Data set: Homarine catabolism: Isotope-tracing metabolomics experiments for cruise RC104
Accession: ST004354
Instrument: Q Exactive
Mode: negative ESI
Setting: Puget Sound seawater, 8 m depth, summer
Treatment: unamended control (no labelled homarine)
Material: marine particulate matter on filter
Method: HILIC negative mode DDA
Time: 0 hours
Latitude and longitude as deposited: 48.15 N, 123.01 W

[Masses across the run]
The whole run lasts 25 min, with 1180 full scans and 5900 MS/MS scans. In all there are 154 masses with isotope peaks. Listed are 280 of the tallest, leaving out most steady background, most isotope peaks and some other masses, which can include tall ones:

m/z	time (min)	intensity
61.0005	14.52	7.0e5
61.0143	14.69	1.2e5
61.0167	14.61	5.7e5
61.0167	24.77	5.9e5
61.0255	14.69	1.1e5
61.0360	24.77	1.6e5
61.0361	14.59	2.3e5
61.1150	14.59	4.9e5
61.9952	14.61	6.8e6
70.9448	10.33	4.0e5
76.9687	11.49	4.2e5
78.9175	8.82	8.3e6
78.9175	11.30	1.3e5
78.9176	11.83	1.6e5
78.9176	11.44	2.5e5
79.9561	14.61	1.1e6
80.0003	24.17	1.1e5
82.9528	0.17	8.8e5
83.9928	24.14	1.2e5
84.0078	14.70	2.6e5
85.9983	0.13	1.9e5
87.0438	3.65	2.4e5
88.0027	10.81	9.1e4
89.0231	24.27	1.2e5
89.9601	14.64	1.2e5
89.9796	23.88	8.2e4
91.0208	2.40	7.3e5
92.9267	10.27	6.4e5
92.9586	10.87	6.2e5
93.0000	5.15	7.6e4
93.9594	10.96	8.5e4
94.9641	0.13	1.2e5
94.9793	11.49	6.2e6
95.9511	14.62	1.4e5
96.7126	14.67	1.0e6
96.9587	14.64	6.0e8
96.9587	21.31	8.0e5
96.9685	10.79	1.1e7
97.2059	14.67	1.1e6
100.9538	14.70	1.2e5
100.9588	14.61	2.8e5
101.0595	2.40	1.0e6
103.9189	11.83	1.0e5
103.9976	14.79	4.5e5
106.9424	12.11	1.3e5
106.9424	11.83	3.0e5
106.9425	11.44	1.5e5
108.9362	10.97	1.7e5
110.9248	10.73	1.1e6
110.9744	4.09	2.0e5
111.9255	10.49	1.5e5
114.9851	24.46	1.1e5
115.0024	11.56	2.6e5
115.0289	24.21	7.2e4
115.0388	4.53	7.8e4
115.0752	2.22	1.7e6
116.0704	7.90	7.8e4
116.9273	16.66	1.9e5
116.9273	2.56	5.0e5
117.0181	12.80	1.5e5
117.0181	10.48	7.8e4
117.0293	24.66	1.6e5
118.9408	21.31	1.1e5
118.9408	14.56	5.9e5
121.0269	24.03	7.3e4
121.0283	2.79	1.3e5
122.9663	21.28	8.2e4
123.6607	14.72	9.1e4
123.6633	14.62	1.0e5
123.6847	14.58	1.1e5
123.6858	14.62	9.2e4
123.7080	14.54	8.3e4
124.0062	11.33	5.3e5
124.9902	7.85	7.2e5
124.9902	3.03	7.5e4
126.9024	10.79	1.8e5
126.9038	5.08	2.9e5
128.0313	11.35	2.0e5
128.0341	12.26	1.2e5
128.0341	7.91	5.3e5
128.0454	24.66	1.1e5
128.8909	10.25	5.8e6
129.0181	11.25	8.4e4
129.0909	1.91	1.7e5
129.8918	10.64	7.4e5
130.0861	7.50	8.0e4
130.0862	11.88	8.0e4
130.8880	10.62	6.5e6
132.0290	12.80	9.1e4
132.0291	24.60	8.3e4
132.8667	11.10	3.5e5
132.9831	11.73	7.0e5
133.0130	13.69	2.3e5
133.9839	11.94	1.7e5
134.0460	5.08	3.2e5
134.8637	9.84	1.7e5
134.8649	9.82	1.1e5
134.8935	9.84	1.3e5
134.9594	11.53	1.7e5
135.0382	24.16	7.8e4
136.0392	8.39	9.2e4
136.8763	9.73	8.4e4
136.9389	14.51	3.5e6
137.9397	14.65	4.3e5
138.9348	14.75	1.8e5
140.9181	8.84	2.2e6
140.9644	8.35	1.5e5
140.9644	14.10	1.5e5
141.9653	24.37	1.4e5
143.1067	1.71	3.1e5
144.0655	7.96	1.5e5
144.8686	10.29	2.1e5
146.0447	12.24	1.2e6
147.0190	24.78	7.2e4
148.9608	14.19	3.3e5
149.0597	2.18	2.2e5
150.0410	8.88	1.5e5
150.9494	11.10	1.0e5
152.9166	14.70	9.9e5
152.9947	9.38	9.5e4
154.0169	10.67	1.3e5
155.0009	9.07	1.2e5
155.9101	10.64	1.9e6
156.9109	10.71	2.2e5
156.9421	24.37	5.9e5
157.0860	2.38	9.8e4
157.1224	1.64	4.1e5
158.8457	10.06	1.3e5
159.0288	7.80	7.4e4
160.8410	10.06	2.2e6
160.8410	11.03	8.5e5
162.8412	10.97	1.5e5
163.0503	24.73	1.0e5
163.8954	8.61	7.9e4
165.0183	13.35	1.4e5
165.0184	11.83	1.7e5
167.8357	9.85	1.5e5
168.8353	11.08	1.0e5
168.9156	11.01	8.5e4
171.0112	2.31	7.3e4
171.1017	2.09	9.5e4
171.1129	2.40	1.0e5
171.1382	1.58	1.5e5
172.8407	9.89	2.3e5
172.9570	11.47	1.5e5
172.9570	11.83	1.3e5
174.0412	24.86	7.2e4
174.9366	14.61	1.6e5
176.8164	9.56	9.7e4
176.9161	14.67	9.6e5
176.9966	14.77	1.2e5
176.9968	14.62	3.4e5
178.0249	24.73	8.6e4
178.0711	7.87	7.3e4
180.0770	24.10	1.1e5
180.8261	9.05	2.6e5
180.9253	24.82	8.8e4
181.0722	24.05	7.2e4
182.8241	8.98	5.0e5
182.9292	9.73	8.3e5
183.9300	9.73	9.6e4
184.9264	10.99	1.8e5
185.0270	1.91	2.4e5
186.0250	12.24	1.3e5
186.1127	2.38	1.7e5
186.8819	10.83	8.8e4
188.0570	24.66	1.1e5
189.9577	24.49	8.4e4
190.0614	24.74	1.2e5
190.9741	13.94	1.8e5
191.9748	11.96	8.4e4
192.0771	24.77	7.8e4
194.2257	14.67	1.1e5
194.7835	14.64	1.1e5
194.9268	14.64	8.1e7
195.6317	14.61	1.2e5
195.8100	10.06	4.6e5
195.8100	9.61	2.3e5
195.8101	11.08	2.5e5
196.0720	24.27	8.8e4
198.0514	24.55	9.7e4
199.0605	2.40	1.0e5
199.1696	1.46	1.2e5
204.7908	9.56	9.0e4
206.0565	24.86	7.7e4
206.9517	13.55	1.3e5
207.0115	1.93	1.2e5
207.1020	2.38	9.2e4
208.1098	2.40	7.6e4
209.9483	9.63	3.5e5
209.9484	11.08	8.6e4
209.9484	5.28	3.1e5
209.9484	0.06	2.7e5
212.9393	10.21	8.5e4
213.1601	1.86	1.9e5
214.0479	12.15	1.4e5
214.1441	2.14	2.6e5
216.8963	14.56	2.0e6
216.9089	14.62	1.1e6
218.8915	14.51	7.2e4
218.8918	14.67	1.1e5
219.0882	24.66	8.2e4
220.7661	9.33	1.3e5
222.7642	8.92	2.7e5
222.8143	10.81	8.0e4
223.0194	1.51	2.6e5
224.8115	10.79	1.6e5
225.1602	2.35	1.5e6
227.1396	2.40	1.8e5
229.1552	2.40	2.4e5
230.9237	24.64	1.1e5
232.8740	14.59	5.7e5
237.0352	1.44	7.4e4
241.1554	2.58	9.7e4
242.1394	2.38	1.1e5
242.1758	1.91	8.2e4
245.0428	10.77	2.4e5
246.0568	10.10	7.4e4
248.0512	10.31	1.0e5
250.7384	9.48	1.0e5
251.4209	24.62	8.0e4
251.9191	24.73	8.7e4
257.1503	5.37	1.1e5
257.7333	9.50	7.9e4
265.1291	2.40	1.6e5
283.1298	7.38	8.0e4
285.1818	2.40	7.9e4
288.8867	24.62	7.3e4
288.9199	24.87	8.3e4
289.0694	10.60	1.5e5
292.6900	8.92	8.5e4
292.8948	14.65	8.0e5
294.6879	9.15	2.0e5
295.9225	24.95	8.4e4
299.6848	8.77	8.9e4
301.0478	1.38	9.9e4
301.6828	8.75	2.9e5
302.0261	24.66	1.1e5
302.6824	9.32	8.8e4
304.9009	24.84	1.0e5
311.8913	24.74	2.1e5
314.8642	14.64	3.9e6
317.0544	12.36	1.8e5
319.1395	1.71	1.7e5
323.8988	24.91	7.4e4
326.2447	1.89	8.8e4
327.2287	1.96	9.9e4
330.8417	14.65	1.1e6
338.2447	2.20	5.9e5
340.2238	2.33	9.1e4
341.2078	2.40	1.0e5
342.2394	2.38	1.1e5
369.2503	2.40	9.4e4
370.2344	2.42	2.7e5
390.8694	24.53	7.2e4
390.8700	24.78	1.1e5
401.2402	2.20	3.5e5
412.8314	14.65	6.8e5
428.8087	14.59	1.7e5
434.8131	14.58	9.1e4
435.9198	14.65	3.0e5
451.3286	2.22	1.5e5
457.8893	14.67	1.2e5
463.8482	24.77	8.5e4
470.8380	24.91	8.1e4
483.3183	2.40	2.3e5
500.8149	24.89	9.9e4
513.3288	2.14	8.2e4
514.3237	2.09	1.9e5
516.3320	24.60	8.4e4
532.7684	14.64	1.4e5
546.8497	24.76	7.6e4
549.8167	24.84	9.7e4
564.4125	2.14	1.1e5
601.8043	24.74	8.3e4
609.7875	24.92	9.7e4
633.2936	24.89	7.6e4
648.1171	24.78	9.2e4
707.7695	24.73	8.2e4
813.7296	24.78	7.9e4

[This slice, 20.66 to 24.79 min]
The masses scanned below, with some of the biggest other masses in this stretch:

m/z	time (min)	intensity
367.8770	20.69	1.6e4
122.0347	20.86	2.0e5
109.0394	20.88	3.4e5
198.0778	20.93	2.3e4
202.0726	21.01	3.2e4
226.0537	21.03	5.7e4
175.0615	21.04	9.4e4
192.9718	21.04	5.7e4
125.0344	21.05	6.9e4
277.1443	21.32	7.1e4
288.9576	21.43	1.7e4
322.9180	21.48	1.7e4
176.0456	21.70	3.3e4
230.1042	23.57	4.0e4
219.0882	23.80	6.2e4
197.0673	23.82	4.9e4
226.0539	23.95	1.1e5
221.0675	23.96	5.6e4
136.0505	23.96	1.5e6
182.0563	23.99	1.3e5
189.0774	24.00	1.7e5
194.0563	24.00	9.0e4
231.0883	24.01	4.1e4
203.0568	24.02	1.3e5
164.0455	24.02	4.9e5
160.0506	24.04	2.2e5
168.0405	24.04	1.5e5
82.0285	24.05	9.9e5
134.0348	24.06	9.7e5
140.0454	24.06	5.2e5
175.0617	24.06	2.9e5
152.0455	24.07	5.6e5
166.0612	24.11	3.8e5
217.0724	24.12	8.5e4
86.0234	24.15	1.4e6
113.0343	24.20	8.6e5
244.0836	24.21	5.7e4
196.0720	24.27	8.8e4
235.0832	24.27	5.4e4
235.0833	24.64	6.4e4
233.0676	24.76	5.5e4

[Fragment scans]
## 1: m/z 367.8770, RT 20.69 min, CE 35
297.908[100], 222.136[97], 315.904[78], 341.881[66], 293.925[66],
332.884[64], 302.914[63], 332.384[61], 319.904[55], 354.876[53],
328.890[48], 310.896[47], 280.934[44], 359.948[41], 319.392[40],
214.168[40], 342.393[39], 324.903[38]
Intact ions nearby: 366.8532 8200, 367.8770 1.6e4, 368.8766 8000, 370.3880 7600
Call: Likely inorganic or metal-containing ion. Confidence 0.65.

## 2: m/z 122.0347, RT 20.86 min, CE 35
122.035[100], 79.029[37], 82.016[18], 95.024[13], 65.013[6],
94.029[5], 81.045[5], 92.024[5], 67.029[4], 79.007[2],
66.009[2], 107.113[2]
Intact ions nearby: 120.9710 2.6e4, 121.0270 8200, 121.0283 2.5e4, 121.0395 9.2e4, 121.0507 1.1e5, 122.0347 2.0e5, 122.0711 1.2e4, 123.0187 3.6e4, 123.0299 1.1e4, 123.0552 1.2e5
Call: Mass differences fit HCN to 95.024, CH2O to 92.024, HNCO to 79.029.

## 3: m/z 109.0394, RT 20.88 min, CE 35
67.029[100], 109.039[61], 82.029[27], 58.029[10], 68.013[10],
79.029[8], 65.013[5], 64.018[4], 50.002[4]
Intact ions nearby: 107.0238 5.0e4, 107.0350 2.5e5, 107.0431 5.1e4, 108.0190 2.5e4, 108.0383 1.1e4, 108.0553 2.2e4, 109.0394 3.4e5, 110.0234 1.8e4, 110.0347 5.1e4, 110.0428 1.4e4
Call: Mass differences fit HCN to 82.029, C2H2O to 67.029.

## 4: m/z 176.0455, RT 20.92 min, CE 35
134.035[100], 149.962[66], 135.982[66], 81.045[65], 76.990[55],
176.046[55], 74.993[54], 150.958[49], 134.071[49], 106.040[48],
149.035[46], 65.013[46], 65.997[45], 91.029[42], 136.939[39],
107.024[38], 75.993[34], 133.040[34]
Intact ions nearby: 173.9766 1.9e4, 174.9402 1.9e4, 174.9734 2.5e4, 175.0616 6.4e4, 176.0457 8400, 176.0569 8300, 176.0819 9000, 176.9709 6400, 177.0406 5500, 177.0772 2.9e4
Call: Mass differences fit HCN to 149.035, C2H2O to 134.035, HNCO to 133.040. The spectrum may be mixed.

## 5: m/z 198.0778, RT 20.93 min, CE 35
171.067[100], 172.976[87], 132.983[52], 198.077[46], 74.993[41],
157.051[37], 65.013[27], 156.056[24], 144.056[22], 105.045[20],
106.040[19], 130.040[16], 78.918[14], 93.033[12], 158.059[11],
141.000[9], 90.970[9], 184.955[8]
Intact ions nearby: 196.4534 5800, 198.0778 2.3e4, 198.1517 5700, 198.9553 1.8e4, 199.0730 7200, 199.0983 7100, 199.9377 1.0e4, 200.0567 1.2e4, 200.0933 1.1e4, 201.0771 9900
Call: Mass differences fit HCN to 171.067. Fragments with one fitting formula: 171.067 C8H11O4-, 157.051 C7H9O4-.

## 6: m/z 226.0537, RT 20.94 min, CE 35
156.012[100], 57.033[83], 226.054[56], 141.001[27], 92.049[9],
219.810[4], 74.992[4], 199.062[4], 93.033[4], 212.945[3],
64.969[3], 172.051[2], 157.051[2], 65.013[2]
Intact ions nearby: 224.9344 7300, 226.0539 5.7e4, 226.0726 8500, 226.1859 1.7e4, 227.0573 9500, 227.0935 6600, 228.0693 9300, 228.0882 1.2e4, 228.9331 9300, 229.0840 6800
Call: Ion formula probably C10H12NO3S-. The call may need more than this one scan.

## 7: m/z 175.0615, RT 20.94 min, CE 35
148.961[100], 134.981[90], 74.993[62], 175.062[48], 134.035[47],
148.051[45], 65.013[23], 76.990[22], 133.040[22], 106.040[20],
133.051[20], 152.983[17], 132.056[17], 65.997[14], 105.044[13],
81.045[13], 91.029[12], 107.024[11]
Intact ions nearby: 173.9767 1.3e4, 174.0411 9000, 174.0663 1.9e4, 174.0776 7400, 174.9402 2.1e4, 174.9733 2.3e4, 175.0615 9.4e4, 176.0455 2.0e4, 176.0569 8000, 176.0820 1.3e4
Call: Mass differences fit C2H2O to 133.051. Ion formula probably C7H11O5-. Much of the strong signal is not assigned to this ion.

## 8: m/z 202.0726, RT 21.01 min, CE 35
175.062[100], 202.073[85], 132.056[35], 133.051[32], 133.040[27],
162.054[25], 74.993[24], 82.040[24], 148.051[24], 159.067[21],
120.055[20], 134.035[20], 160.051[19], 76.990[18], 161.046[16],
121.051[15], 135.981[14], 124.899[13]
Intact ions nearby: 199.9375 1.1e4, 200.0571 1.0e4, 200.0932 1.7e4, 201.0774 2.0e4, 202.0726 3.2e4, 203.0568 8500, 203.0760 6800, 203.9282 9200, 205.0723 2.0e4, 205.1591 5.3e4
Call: Mass differences fit HCN to 175.062, HNCO to 159.067. The ion is C9H8N5O-. This scan alone may not settle the call.

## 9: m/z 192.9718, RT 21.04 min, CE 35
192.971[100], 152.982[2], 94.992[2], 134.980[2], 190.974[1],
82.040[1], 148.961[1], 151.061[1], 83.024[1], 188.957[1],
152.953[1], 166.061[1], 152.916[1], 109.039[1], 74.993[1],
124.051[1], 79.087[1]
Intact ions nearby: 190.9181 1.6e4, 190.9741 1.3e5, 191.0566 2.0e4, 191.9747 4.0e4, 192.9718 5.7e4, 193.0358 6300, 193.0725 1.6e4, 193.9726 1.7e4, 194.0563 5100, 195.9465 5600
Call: Likely inorganic or metal-containing ion. This scan alone may not settle the call. Confidence 0.78.

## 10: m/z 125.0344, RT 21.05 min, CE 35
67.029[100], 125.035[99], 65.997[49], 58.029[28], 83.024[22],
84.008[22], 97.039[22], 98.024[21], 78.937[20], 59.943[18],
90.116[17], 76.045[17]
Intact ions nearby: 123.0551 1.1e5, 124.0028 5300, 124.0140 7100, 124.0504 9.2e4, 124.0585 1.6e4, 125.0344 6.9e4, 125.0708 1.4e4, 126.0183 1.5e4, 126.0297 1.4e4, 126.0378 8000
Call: Mass differences fit HCN to 98.024, CO to 97.039, C2H2O to 83.024.

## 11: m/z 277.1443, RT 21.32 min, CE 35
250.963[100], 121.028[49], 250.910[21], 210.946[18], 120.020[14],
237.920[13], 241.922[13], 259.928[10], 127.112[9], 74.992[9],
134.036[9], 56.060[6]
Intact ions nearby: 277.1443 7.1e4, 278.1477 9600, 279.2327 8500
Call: Likely formula C16H22O4 ([M-H]-, ion C16H21O4-). Much of the strong signal is not assigned to this ion.

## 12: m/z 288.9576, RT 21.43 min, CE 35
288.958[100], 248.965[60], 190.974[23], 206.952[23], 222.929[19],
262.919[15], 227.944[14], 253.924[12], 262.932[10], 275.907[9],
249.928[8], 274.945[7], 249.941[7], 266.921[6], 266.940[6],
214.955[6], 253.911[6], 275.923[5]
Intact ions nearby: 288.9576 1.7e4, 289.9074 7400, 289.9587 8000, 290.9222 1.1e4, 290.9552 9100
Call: Likely inorganic or metal-containing ion. Confidence 0.80.

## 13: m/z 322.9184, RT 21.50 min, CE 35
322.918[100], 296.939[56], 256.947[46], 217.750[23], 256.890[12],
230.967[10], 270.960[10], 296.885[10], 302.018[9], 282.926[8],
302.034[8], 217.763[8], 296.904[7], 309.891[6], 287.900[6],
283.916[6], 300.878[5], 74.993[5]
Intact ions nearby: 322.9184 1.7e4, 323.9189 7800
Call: Likely inorganic or metal-containing ion. Confidence 0.65.

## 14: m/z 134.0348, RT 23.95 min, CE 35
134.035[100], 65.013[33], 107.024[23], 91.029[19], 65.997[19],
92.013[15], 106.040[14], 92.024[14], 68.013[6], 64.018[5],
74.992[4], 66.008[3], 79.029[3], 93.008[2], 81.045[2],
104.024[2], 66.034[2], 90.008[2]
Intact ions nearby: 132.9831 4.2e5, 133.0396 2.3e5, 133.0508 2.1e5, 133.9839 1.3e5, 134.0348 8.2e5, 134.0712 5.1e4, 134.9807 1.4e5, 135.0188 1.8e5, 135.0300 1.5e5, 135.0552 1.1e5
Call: Mass differences fit HCN to 107.024, CO to 106.040, C2H2O to 92.024, HNCO to 91.029.

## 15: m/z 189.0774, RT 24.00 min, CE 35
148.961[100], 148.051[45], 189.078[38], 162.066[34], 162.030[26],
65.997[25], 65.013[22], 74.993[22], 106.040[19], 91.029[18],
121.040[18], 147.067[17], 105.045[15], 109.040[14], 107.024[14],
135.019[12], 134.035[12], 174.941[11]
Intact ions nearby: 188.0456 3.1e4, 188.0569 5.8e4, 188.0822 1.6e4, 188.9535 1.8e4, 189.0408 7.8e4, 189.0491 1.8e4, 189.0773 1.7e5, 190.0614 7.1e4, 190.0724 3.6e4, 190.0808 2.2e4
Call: Mass differences fit HCN to 162.066, C2H2O to 147.067. Fragments with one fitting formula: 147.067 C6H11O4-.

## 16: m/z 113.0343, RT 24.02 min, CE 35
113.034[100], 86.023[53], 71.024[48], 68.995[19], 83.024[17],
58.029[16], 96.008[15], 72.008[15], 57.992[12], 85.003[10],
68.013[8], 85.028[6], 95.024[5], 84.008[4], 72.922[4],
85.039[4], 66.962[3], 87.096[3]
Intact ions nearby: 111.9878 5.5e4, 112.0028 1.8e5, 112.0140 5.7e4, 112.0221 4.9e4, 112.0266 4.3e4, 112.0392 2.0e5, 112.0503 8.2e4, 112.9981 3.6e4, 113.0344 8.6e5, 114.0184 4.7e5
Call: Mass differences fit NH3 to 96.008, HCN to 86.023, CH2O to 83.024, C2H2O to 71.024.

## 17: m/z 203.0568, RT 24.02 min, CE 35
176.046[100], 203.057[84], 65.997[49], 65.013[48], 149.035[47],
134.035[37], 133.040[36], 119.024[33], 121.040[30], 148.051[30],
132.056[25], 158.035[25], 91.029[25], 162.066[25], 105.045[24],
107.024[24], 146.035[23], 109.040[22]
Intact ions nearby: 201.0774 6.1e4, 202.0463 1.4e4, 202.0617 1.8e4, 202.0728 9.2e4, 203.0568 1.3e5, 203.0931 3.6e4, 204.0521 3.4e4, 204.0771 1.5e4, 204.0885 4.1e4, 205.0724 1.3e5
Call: Mass differences fit HCN to 176.046, CH3NO to 158.035.

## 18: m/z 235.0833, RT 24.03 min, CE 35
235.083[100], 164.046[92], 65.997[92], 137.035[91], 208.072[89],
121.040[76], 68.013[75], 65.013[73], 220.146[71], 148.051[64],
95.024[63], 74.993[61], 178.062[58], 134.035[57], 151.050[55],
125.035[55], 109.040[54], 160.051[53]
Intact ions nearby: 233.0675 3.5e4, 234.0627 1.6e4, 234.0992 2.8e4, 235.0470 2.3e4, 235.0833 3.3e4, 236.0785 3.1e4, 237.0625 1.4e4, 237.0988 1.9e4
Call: Mass differences fit HCN to 208.072. Ion formula probably C10H11N4O3-. This scan alone may not settle the call.

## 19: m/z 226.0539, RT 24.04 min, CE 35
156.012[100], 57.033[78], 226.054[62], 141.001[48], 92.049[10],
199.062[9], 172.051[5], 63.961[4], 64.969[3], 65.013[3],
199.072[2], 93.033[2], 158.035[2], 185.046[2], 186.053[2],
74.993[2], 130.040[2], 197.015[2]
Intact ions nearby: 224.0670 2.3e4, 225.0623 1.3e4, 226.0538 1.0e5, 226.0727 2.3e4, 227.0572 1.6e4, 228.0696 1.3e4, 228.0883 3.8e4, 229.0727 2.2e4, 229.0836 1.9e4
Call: Ion formula probably C10H12NO3S-. The call may need more than this one scan.

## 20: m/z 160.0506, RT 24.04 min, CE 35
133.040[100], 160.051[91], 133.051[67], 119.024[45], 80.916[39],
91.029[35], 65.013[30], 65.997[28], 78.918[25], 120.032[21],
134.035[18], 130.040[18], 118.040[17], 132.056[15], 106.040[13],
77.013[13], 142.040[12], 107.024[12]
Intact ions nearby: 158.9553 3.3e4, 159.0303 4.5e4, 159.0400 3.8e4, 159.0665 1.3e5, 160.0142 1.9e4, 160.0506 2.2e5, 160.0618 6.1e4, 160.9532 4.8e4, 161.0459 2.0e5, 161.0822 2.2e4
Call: Mass differences fit HCN to 133.040, CO to 132.056, CH2O to 130.040, C2H2O to 118.040.

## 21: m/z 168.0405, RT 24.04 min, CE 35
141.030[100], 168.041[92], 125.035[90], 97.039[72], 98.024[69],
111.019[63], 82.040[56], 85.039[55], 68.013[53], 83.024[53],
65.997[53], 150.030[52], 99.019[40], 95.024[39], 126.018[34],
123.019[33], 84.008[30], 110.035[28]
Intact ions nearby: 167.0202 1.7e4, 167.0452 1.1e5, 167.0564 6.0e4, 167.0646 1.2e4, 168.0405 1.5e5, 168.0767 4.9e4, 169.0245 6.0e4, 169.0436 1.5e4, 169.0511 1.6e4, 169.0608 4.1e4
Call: Mass differences fit H2O to 150.030, HCN to 141.030, HNCO to 125.035, C3H2O3 to 82.040.

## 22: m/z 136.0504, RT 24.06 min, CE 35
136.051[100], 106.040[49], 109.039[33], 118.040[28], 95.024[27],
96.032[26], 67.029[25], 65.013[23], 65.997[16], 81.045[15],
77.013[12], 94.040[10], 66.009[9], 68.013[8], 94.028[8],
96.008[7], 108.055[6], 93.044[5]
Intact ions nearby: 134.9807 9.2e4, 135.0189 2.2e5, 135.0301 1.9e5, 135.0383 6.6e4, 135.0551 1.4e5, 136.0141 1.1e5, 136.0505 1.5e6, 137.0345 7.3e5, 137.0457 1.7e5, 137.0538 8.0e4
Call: Mass differences fit H2O to 118.040, HCN to 109.039, CH2O to 106.040, C2H2O to 94.040.

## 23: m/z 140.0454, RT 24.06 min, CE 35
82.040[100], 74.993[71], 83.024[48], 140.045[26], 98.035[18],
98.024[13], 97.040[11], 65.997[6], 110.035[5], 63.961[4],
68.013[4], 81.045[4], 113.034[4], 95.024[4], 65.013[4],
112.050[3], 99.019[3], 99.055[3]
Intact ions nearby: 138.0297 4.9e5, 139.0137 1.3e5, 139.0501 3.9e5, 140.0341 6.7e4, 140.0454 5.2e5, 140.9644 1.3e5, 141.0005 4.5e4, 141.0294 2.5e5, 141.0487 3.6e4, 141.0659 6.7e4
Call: Mass differences fit C2H2O to 98.035, HNCO to 97.040.

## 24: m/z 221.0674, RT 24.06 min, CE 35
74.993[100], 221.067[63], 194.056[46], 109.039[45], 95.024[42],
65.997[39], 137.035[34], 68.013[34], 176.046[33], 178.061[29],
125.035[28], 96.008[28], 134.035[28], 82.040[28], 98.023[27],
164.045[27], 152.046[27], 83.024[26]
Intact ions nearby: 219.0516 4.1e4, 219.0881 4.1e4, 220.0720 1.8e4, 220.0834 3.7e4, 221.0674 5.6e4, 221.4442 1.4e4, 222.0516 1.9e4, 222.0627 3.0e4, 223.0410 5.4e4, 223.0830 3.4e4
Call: Mass differences fit HCN to 194.056, HNCO to 178.061, CH3NO to 176.046.

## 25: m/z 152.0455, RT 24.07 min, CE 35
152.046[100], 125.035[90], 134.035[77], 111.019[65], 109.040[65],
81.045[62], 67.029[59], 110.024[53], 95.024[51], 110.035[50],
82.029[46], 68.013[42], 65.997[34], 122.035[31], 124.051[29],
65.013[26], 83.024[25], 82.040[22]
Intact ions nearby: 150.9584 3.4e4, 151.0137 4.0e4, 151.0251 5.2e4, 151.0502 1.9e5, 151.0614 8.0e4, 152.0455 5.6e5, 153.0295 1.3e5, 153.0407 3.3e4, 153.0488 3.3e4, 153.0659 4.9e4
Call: Mass differences fit H2O to 134.035, HCN to 125.035, C2H2O to 110.035, HNCO to 109.040. Ion formula probably C6H6N3O2-.

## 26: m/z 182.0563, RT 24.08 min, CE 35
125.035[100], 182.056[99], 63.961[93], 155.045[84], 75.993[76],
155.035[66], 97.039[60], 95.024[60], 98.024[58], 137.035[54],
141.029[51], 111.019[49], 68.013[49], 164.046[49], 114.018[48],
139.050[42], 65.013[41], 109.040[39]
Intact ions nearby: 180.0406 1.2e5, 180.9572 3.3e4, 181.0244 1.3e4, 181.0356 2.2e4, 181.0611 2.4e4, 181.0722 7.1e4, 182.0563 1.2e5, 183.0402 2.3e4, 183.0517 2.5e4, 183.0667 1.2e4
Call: Mass differences fit H2O to 164.046, HCN to 155.045, HNCO to 139.050, CH3NO to 137.035.

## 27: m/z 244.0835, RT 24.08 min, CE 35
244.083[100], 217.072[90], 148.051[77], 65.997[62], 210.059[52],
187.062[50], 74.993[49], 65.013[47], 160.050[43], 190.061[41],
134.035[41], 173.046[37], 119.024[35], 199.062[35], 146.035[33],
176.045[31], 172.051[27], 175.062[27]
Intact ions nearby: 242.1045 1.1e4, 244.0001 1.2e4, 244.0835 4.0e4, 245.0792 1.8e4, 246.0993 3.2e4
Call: Mass differences fit HCN to 217.072, CH3NO to 199.062. Ion formula probably C11H10N5O2-. This scan alone may not settle the call.

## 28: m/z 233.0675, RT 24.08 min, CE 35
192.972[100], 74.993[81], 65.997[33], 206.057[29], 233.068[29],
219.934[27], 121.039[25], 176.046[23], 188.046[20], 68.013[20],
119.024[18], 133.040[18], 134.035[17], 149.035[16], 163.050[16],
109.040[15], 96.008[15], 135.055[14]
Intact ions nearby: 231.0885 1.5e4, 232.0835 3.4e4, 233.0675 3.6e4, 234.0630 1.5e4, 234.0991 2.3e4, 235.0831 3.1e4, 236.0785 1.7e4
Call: Mass differences fit HCN to 206.057, CH3NO to 188.046. Ion formula probably C10H9N4O3-. This scan alone may not settle the call.

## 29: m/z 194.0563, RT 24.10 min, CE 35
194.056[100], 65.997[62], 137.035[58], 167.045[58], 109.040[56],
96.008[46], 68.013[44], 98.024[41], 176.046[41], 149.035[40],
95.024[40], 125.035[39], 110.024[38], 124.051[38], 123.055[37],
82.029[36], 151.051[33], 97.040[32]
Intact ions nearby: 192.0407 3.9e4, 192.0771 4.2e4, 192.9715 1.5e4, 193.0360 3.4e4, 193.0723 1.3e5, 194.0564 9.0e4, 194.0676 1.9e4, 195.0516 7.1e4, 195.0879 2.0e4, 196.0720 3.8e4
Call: Mass differences fit H2O to 176.046, HCN to 167.045, HNCO to 151.051, CH3NO to 149.035.

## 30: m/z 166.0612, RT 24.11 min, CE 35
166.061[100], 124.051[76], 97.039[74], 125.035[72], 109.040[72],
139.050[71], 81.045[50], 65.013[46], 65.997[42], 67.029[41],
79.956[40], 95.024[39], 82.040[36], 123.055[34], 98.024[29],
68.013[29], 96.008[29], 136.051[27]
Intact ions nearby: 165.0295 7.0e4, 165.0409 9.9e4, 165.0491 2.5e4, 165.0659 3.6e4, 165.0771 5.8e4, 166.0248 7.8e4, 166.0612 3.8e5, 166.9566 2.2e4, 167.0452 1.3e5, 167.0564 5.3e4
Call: Mass differences fit HCN to 139.050, CH2O to 136.051, C2H2O to 124.051, HNCO to 123.055.

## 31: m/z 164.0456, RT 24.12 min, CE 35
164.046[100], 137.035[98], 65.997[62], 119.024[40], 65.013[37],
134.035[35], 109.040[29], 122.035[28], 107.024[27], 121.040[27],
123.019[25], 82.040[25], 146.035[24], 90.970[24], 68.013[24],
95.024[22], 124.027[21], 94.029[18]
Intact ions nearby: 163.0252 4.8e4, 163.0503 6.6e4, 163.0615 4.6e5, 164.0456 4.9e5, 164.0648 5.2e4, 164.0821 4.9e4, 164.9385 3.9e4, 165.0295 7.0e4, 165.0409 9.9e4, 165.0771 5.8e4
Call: Mass differences fit HCN to 137.035, CH2O to 134.035, C2H2O to 122.035, CH3NO to 119.024.

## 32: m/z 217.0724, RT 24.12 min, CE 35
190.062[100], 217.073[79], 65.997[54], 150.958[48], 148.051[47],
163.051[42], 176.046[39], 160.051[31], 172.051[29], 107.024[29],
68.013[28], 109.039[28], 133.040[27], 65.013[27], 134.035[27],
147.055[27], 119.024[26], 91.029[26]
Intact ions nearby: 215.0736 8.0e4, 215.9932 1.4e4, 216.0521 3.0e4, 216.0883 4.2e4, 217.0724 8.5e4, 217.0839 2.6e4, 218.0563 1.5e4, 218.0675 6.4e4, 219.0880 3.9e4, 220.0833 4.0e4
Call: Mass differences fit HCN to 190.062, CH3NO to 172.051. Ion formula probably C10H9N4O2-. Possibly formed in the source.

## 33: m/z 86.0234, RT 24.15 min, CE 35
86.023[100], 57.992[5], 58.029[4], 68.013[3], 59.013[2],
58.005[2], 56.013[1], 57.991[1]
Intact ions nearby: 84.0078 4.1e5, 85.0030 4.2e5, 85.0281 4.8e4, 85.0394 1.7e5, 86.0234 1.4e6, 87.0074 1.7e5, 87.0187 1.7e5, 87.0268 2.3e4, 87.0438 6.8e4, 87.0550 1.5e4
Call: Mass differences fit H2O to 68.013, HCN to 59.013, CO to 58.029, C2H4 to 57.992.

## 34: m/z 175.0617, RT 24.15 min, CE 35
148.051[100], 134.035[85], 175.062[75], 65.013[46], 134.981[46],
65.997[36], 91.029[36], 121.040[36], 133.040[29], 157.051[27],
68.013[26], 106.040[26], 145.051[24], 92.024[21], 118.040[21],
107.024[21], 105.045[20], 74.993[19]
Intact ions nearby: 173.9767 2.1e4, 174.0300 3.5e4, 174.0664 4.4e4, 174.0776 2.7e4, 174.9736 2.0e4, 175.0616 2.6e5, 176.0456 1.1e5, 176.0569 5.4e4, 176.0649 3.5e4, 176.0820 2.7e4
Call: Mass differences fit H2O to 157.051, CH2O to 145.051. Peaks explained: 157.051 C7H9O4-, 145.051 C6H9O4-. Ion formula probably C7H11O5-. Much of the strong signal is not assigned to this ion.

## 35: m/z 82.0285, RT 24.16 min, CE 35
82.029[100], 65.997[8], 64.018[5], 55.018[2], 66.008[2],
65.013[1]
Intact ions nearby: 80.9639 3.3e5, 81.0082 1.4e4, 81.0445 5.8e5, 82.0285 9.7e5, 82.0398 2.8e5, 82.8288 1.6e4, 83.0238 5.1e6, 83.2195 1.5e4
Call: Mass differences fit H2O to 64.018, HCN to 55.018.

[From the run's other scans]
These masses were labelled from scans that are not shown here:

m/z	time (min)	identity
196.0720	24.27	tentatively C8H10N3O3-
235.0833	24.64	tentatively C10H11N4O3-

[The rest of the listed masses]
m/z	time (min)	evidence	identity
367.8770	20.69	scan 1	probably an inorganic or metal-containing ion
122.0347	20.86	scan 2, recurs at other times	unlabelled (perhaps background, or a peak's tail)
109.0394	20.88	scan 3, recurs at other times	unlabelled (perhaps background, or a peak's tail)
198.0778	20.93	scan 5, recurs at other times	unlabelled (perhaps background, or a peak's tail)
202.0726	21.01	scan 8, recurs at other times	probably C9H8N5O- (perhaps background, or a peak's tail)
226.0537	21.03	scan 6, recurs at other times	tentatively C10H12NO3S- (perhaps background, or a peak's tail)
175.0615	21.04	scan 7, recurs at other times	tentatively C7H11O5- (the spectrum may be mixed) (perhaps background, or a peak's tail)
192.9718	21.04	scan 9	probably an inorganic or metal-containing ion
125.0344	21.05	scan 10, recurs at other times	unlabelled (perhaps background, or a peak's tail)
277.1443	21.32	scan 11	probably C16H22O4 [M-H]- (the spectrum may be mixed)
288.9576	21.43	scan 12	probably an inorganic or metal-containing ion
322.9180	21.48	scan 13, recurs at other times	probably an inorganic or metal-containing ion (perhaps background, or a peak's tail)
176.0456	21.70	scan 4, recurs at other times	unlabelled (perhaps background, or a peak's tail)
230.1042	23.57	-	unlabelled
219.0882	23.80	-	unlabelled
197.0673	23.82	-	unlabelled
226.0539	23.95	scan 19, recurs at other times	tentatively C10H12NO3S- (perhaps background, or a peak's tail)
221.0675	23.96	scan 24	unlabelled
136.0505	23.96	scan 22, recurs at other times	unlabelled (perhaps background, or a peak's tail)
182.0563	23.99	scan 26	unlabelled
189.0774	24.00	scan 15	unlabelled
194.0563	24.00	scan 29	unlabelled
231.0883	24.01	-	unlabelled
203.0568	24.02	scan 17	unlabelled
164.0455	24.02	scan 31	unlabelled
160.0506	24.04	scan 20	unlabelled
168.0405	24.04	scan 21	unlabelled
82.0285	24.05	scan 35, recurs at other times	unlabelled (perhaps background, or a peak's tail)
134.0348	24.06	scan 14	unlabelled
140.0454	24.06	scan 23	unlabelled
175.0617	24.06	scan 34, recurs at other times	tentatively C7H11O5- (the spectrum may be mixed) (perhaps background, or a peak's tail)
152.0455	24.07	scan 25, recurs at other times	tentatively C6H6N3O2- (perhaps background, or a peak's tail)
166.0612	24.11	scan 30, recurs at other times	unlabelled (perhaps background, or a peak's tail)
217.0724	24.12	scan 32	tentatively C10H9N4O2-
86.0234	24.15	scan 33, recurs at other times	unlabelled (perhaps background, or a peak's tail)
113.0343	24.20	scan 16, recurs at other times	unlabelled (perhaps background, or a peak's tail)
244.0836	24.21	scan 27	tentatively C11H10N5O2-
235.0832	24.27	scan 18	tentatively C10H11N4O3-
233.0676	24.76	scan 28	tentatively C10H9N4O3-